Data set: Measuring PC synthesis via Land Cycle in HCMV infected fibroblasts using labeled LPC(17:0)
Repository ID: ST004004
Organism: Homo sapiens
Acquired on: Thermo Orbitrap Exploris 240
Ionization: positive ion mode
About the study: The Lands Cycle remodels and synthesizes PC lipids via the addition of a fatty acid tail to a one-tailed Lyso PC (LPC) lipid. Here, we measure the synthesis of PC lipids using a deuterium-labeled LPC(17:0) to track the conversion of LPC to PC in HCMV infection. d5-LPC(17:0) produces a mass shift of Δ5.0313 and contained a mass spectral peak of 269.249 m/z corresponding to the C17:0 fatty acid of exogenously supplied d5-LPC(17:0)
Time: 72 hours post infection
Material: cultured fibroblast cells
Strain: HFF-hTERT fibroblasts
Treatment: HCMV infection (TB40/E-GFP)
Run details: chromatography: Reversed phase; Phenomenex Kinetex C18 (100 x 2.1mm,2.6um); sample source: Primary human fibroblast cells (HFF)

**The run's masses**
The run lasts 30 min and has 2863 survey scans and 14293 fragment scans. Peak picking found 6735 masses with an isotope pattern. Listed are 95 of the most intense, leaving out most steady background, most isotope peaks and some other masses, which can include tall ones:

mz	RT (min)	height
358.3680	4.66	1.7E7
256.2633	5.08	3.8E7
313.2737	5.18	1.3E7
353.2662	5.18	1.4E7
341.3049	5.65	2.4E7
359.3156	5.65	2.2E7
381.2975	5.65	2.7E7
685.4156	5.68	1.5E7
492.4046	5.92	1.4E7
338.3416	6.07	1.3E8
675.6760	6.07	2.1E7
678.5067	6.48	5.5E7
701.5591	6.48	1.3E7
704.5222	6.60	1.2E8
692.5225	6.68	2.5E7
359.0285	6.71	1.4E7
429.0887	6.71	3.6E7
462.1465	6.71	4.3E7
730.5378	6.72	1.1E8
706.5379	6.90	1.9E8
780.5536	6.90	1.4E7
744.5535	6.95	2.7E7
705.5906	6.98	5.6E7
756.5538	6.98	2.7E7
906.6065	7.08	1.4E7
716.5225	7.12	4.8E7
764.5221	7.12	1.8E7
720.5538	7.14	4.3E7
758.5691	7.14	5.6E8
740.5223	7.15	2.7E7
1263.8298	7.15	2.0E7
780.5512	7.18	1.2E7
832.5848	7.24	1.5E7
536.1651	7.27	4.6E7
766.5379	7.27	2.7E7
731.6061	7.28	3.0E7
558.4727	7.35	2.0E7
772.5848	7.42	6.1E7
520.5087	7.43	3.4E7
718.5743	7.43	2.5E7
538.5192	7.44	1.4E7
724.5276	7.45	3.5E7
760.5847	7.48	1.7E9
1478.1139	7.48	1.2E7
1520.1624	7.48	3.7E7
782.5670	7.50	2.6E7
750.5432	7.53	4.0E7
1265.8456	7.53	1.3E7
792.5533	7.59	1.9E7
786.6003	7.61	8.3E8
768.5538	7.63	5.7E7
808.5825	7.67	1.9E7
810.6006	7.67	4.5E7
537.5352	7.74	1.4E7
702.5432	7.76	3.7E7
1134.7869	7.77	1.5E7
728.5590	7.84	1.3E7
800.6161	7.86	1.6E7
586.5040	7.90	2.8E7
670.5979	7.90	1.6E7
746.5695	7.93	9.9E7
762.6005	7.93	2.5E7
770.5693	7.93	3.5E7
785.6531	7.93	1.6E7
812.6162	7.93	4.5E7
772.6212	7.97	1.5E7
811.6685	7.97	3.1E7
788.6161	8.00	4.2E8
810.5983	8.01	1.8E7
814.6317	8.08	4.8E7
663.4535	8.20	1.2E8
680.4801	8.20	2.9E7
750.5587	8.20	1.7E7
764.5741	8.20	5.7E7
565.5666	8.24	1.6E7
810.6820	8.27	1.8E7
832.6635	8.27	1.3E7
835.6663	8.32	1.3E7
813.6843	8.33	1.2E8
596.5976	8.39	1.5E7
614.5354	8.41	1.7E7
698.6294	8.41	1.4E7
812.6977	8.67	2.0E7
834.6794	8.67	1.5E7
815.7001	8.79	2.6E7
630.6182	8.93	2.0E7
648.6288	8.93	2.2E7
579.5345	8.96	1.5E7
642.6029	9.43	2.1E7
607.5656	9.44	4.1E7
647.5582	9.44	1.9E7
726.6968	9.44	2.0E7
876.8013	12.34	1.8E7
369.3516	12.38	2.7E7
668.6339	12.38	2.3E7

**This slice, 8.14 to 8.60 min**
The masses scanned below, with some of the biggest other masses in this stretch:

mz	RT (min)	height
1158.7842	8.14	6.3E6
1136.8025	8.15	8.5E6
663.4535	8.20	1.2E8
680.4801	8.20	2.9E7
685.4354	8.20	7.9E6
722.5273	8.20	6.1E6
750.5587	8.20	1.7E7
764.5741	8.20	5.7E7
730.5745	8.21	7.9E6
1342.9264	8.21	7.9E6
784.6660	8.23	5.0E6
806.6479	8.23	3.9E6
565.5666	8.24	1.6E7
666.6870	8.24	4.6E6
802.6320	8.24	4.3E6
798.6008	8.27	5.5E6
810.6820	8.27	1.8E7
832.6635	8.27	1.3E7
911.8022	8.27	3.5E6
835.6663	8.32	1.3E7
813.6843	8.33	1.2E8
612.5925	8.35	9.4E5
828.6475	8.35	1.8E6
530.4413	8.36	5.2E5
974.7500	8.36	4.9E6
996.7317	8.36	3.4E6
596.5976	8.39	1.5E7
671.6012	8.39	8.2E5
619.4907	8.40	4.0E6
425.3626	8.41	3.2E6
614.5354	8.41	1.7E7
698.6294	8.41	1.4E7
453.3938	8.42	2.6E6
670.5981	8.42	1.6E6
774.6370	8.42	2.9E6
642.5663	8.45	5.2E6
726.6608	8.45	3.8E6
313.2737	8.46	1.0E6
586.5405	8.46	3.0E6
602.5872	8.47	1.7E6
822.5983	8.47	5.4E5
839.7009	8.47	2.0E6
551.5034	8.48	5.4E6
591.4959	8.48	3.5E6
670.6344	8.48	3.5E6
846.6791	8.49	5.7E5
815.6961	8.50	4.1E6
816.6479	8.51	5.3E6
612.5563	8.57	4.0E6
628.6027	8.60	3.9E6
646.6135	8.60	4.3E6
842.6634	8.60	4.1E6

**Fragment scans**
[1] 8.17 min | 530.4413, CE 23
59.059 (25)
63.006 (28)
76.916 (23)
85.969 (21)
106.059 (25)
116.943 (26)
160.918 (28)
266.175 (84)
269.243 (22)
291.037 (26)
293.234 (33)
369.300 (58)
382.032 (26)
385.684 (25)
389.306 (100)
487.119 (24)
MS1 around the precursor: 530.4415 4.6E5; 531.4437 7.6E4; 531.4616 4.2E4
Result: The ion is C30H60NO6+. This scan alone may not settle the call. Much of the strong signal is not assigned to this ion.

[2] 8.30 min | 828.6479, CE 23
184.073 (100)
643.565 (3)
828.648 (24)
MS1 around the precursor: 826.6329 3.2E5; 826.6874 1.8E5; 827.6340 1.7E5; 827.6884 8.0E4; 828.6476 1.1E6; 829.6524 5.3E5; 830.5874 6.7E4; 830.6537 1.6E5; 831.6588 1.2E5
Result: C47H91NO8P+; most likely C47H90NO8P as [M+H]+. No structure assigned. Likely class: Glycerophospholipids.
Peaks: m/z 184.073 C5H15NO4P+; m/z 828.648 C47H91NO8P+ (precursor)

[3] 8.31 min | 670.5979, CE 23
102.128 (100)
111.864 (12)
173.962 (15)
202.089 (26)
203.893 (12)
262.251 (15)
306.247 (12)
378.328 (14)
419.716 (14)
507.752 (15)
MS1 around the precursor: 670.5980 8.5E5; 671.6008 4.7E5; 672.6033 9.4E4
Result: The ion is C40H80NO6+. This scan alone may not settle the call.

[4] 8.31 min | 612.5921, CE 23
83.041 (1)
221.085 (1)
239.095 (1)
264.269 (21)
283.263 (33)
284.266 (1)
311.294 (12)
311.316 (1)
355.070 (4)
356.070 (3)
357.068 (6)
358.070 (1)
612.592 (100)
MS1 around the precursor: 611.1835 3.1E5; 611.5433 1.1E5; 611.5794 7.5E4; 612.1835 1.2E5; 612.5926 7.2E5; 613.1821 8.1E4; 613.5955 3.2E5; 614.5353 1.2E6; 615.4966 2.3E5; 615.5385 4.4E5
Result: The ion is C38H78NO4+.
Peaks: m/z 264.269 C18H34N+; m/z 283.263 C18H35O2+; m/z 311.294 C20H39O2+; m/z 612.592 C38H78NO4+ (precursor)

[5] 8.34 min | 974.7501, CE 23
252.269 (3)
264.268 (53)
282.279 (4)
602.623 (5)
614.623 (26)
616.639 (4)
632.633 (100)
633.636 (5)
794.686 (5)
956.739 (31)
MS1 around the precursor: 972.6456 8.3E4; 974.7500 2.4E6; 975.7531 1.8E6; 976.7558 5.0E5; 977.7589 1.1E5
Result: Lipid Hex2Cer 18:1;O2/24:0 (C54H103NO13, [M+H]+), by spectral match.
Peaks: m/z 252.269 C17H34N+; m/z 264.268 C18H34N+; m/z 282.279 C18H36NO+; m/z 602.623 C41H80NO+; m/z 614.623 C42H80NO+; m/z 632.633 C42H82NO2+; m/z 794.686 C48H92NO7+

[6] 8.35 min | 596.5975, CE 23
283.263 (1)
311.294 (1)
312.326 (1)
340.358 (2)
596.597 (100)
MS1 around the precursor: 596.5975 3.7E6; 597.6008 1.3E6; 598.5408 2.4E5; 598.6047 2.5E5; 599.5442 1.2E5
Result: The ion is C38H78NO3+.
Peaks: m/z 283.263 C18H35O2+; m/z 311.294 C20H39O2+; m/z 312.326 C20H42NO+; m/z 340.358 C22H46NO+; m/z 596.597 C38H78NO3+ (precursor)

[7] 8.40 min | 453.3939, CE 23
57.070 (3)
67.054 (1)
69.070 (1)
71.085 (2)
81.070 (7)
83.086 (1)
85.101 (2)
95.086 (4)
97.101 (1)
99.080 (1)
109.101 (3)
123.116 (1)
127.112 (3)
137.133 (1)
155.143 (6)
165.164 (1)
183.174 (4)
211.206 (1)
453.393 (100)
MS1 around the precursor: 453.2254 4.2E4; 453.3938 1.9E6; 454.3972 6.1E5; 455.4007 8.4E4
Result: The ion is C28H53O4+.
Peaks: m/z 57.070 C4H9+; m/z 67.054 C5H7+; m/z 69.070 C5H9+; m/z 71.085 C5H11+; m/z 81.070 C6H9+; m/z 83.086 C6H11+; m/z 85.101 C6H13+; m/z 95.086 C7H11+; m/z 97.101 C7H13+; m/z 99.080 C6H11O+; m/z 109.101 C8H13+; m/z 123.116 C9H15+; m/z 127.112 C8H15O+; m/z 137.133 C10H17+; m/z 155.143 C10H19O+; m/z 165.164 C12H21+; m/z 183.174 C12H23O+; m/z 211.206 C14H27O+; m/z 453.393 C28H53O4+ (precursor)

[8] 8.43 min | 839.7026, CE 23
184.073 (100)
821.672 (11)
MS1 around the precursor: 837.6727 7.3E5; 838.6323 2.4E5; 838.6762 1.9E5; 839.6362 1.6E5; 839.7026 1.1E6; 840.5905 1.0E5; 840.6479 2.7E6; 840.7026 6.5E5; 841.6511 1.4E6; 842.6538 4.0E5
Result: sphingomyelin; SM 44:3;O2; C49H95N2O6P; [M+H]+.
Peaks: m/z 184.073 C5H15NO4P+

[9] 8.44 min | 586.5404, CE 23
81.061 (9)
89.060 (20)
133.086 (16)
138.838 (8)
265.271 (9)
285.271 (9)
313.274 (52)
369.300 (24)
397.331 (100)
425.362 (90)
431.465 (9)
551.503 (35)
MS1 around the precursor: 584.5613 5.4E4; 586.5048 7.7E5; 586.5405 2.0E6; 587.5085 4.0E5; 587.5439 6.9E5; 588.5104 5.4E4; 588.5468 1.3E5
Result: The fragments point to diacylglycerol: DG 16:0_16:0, C35H68O5, [M+NH4]+. The spectrum gives chain length, not branching or attachment site.
Peaks: m/z 313.274 C19H37O3+; m/z 551.503 C35H67O4+ (loss of H2O + NH3)

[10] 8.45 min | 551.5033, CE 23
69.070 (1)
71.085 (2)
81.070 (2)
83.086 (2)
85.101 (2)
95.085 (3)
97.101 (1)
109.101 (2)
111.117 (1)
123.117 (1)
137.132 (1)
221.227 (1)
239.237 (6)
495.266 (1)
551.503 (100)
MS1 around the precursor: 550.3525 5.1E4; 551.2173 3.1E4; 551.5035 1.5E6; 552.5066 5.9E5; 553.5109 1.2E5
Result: Elutes with scan 9, whose fragments include this mass, so it may be a piece formed before the scan. Without that clue: The ion is C35H67O4+. Likely class: Glycerolipids.
Peaks: m/z 69.070 C5H9+; m/z 71.085 C5H11+; m/z 81.070 C6H9+; m/z 83.086 C6H11+; m/z 85.101 C6H13+; m/z 95.085 C7H11+; m/z 97.101 C7H13+; m/z 109.101 C8H13+; m/z 111.117 C8H15+; m/z 123.117 C9H15+; m/z 137.132 C10H17+; m/z 221.227 C16H29+; m/z 239.237 C16H31O+; m/z 551.503 C35H67O4+ (precursor)

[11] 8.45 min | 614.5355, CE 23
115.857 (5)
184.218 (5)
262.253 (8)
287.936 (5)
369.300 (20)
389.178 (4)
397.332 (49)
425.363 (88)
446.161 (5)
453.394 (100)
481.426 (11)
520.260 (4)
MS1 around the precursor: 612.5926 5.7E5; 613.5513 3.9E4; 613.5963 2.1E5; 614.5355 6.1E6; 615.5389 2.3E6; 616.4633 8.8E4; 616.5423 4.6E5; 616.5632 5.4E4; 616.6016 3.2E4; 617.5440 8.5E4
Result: C36H72NO6+; most likely C36H68O6 as [M+NH4]+. No structure assigned. Likely class: Glycerolipids.
Peaks: m/z 262.253 C18H32N+; m/z 369.300 C22H41O4+; m/z 397.332 C24H45O4+; m/z 425.363 C26H49O4+; m/z 453.394 C28H53O4+; m/z 481.426 C30H57O4+

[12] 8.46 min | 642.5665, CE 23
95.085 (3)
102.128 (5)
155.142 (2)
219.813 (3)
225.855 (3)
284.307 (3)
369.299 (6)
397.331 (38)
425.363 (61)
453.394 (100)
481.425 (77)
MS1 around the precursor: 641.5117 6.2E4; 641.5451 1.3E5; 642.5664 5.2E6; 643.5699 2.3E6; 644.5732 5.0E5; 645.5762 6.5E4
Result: The ion is C38H76NO6+.
Peaks: m/z 369.299 C22H41O4+; m/z 397.331 C24H45O4+; m/z 425.363 C26H49O4+; m/z 453.394 C28H53O4+; m/z 481.425 C30H57O4+

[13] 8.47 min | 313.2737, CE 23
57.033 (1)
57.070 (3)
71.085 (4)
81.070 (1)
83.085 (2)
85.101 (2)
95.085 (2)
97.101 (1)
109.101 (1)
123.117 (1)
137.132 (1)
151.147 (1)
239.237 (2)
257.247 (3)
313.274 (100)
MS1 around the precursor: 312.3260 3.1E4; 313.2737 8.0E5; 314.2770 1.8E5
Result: Appears at about the same time as scan 9, whose fragments include this mass, so it may be a piece formed before the scan. Going by this scan only: The ion is C19H37O3+. Likely class: Glycerolipids.
Peaks: m/z 57.033 C3H5O+; m/z 57.070 C4H9+; m/z 71.085 C5H11+; m/z 81.070 C6H9+; m/z 83.085 C6H11+; m/z 85.101 C6H13+; m/z 95.085 C7H11+; m/z 97.101 C7H13+; m/z 109.101 C8H13+; m/z 123.117 C9H15+; m/z 137.132 C10H17+; m/z 151.147 C11H19+; m/z 239.237 C16H31O+ (loss of C3H6O2); m/z 257.247 C16H33O2+ (loss of C3H4O); m/z 313.274 C19H37O3+ (precursor)

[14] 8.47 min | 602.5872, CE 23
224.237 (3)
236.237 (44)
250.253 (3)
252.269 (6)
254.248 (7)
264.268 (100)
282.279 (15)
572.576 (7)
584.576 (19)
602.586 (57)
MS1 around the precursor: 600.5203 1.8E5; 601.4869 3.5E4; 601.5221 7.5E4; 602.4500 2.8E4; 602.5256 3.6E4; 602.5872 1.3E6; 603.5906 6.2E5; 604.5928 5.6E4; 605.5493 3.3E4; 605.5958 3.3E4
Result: The ion is C40H76NO2+.
Peaks: m/z 236.237 C16H30N+; m/z 252.269 C17H34N+; m/z 254.248 C16H32NO+; m/z 264.268 C18H34N+; m/z 282.279 C18H36NO+; m/z 572.576 C39H74NO+ (loss of CH2O); m/z 584.576 C40H74NO+ (loss of H2O); m/z 602.586 C40H76NO2+ (precursor)

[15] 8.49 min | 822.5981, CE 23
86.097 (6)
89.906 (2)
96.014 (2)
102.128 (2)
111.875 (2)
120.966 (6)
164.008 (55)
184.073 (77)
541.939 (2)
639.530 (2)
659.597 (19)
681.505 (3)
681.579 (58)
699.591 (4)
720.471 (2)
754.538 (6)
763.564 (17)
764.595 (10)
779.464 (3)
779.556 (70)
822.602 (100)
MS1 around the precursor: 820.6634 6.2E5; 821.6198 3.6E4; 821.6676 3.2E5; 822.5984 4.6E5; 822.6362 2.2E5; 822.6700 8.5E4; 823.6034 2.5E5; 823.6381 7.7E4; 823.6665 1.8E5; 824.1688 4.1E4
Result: The ion is C45H86NNaO8P+. Likely class: Glycerophospholipids.
Peaks: m/z 86.097 C5H12N+; m/z 164.008 C2H8NNaO4P+; m/z 659.597 C43H79O4+; m/z 699.591 C43H80NaO5+; m/z 763.564 C45H80O7P+; m/z 764.595 C45H83NO6P+; m/z 779.556 C43H81NaO8P+ (loss of C2H5N); m/z 822.602 C45H86NNaO8P+ (precursor)

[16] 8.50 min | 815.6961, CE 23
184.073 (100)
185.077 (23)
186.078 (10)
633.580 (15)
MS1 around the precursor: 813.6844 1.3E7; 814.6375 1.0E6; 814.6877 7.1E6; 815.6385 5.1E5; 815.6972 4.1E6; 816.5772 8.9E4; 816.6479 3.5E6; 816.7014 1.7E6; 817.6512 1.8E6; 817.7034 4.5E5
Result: [M+H]+ of SM 42:1;O2, C47H95N2O6P.
Peaks: m/z 184.073 C5H15NO4P+

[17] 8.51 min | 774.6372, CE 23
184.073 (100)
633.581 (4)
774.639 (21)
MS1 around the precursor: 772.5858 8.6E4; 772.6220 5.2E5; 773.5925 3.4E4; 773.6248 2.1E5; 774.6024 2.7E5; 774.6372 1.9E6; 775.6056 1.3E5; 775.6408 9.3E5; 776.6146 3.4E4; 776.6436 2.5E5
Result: C44H89NO7P+; most likely C44H88NO7P as [M+H]+. No structure assigned. Likely class: Glycerophospholipids.
Peaks: m/z 184.073 C5H15NO4P+; m/z 633.581 C41H77O4+; m/z 774.639 C44H89NO7P+ (precursor)

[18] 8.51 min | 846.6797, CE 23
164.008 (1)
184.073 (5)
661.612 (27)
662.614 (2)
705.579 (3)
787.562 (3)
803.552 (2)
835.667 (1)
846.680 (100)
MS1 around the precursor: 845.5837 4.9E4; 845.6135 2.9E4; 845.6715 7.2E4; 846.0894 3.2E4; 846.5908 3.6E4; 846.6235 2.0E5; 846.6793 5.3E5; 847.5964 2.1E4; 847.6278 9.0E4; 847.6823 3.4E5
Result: Tentative composition C49H93NNaO8+.

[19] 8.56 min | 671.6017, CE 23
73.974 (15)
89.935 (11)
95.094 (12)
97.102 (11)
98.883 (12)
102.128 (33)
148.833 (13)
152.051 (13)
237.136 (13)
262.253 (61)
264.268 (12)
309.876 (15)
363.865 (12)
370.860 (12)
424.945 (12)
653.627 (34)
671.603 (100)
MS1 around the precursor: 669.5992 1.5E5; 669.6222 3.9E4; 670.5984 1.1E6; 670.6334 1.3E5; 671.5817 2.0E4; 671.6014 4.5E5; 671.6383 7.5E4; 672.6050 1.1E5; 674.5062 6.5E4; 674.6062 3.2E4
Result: The ion is C40H80NO6+. What was isolated is the M+1 isotope of that ion.

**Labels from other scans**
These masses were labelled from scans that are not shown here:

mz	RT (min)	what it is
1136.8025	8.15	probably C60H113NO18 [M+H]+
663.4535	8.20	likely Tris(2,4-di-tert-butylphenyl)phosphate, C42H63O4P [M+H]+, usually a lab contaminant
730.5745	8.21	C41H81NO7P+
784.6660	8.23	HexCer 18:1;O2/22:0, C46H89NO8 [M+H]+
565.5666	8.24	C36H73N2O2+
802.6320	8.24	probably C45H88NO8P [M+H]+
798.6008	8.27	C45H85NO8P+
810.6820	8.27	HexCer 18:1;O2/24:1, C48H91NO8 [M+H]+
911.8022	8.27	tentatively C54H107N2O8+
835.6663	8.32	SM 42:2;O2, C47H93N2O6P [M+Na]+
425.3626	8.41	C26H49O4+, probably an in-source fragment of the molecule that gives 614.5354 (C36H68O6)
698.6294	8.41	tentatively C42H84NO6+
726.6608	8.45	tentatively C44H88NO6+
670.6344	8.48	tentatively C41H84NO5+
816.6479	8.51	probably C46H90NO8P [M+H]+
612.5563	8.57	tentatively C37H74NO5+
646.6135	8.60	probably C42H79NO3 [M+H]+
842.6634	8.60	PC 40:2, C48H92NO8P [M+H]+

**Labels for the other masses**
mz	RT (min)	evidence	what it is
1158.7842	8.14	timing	probably [M+Na]+ of the molecule that gives 1136.8025 (C60H113NO18)
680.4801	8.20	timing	probably [M+NH4]+ of the molecule that gives 663.4535 (likely Tris(2,4-di-tert-butylphenyl)phosphate), usually a lab contaminant
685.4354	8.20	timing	probably [M+Na]+ of the molecule that gives 663.4535 (likely Tris(2,4-di-tert-butylphenyl)phosphate), usually a lab contaminant
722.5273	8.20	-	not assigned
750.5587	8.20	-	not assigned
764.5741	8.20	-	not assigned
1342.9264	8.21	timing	probably [2M+NH4]+ of the molecule that gives 663.4535 (likely Tris(2,4-di-tert-butylphenyl)phosphate), usually a lab contaminant
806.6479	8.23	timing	probably [M+Na]+ of the molecule that gives 784.6660 (HexCer 18:1;O2/22:0)
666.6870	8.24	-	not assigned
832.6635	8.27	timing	probably [M+Na]+ of the molecule that gives 810.6820 (HexCer 18:1;O2/24:1)
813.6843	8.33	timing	probably [M+H]+ of the molecule that gives 835.6663 (SM 42:2;O2)
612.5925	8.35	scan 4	C38H78NO4+
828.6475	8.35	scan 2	probably C47H90NO8P [M+H]+
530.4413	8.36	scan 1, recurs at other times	probably C30H60NO6+ (the spectrum may be mixed) (perhaps background, or a peak's tail)
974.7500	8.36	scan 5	putatively Hex2Cer 18:1;O2/24:0, C54H103NO13 [M+H]+
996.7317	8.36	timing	probably [M+Na]+ of the molecule that gives 974.7500 (putatively Hex2Cer 18:1;O2/24:0)
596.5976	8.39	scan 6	C38H78NO3+
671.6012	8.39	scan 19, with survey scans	probably an isotope peak of 670.5981
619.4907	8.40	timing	probably [M+Na]+ of the molecule that gives 614.5354 (C36H68O6)
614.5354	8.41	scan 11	probably C36H68O6 [M+NH4]+
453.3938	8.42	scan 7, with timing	C28H53O4+, probably an in-source fragment of the molecule that gives 614.5354 (C36H68O6)
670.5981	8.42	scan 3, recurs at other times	probably C40H80NO6+ (perhaps background, or a peak's tail)
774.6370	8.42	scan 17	probably C44H88NO7P [M+H]+
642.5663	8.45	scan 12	C38H76NO6+
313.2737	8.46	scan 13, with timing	C19H37O3+, probably an in-source fragment of the molecule that gives 586.5405 (DG 16:0_16:0)
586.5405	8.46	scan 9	DG 16:0_16:0, C35H68O5 [M+NH4]+
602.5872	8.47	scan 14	C40H76NO2+
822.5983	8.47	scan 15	C45H86NNaO8P+
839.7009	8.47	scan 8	SM 44:3;O2, C49H95N2O6P [M+H]+
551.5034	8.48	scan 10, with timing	C35H67O4+, probably an in-source fragment of the molecule that gives 586.5405 (DG 16:0_16:0)
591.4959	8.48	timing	probably [M+Na]+ of the molecule that gives 586.5405 (DG 16:0_16:0)
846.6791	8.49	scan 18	tentatively C49H93NNaO8+
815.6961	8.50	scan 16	SM 42:1;O2, C47H95N2O6P [M+H]+
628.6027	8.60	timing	probably [M+H-H2O]+ of the molecule that gives 646.6135 (C42H79NO3)

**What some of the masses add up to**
- At 8.15 min, 2 masses probably come from one molecule, C60H113NO18: 1136.8025 [M+H]+ and 1158.7842 [M+Na]+.
- At 8.20 min, 4 masses probably come from one molecule, likely Tris(2,4-di-tert-butylphenyl)phosphate (C42H63O4P), usually a lab contaminant: 663.4535 [M+H]+, 685.4354 [M+Na]+, 680.4801 [M+NH4]+ and 1342.9264 [2M+NH4]+.
- At 8.23 min, 2 masses probably come from one molecule, HexCer 18:1;O2/22:0 (C46H89NO8): 784.6660 [M+H]+ and 806.6479 [M+Na]+.
- At 8.27 min, 2 masses probably come from one molecule, HexCer 18:1;O2/24:1 (C48H91NO8): 810.6820 [M+H]+ and 832.6635 [M+Na]+.
- At 8.32 min, 2 masses probably come from one molecule, SM 42:2;O2 (C47H93N2O6P): 835.6663 [M+Na]+ and 813.6843 [M+H]+.
- At 8.36 min, 2 masses probably come from one molecule, putatively Hex2Cer 18:1;O2/24:0 (C54H103NO13): 974.7500 [M+H]+ and 996.7317 [M+Na]+.
- At 8.41 min, 4 masses probably come from one molecule, C36H68O6: 614.5354 [M+NH4]+, 619.4907 [M+Na]+, 425.3626 fragment and 453.3938 fragment.
- At 8.46 min, 4 masses probably come from one molecule, DG 16:0_16:0 (C35H68O5): 586.5405 [M+NH4]+, 591.4959 [M+Na]+, 313.2737 fragment and 551.5034 fragment.
- At 8.60 min, 2 masses probably come from one molecule, C42H79NO3: 646.6135 [M+H]+ and 628.6027 [M+H-H2O]+.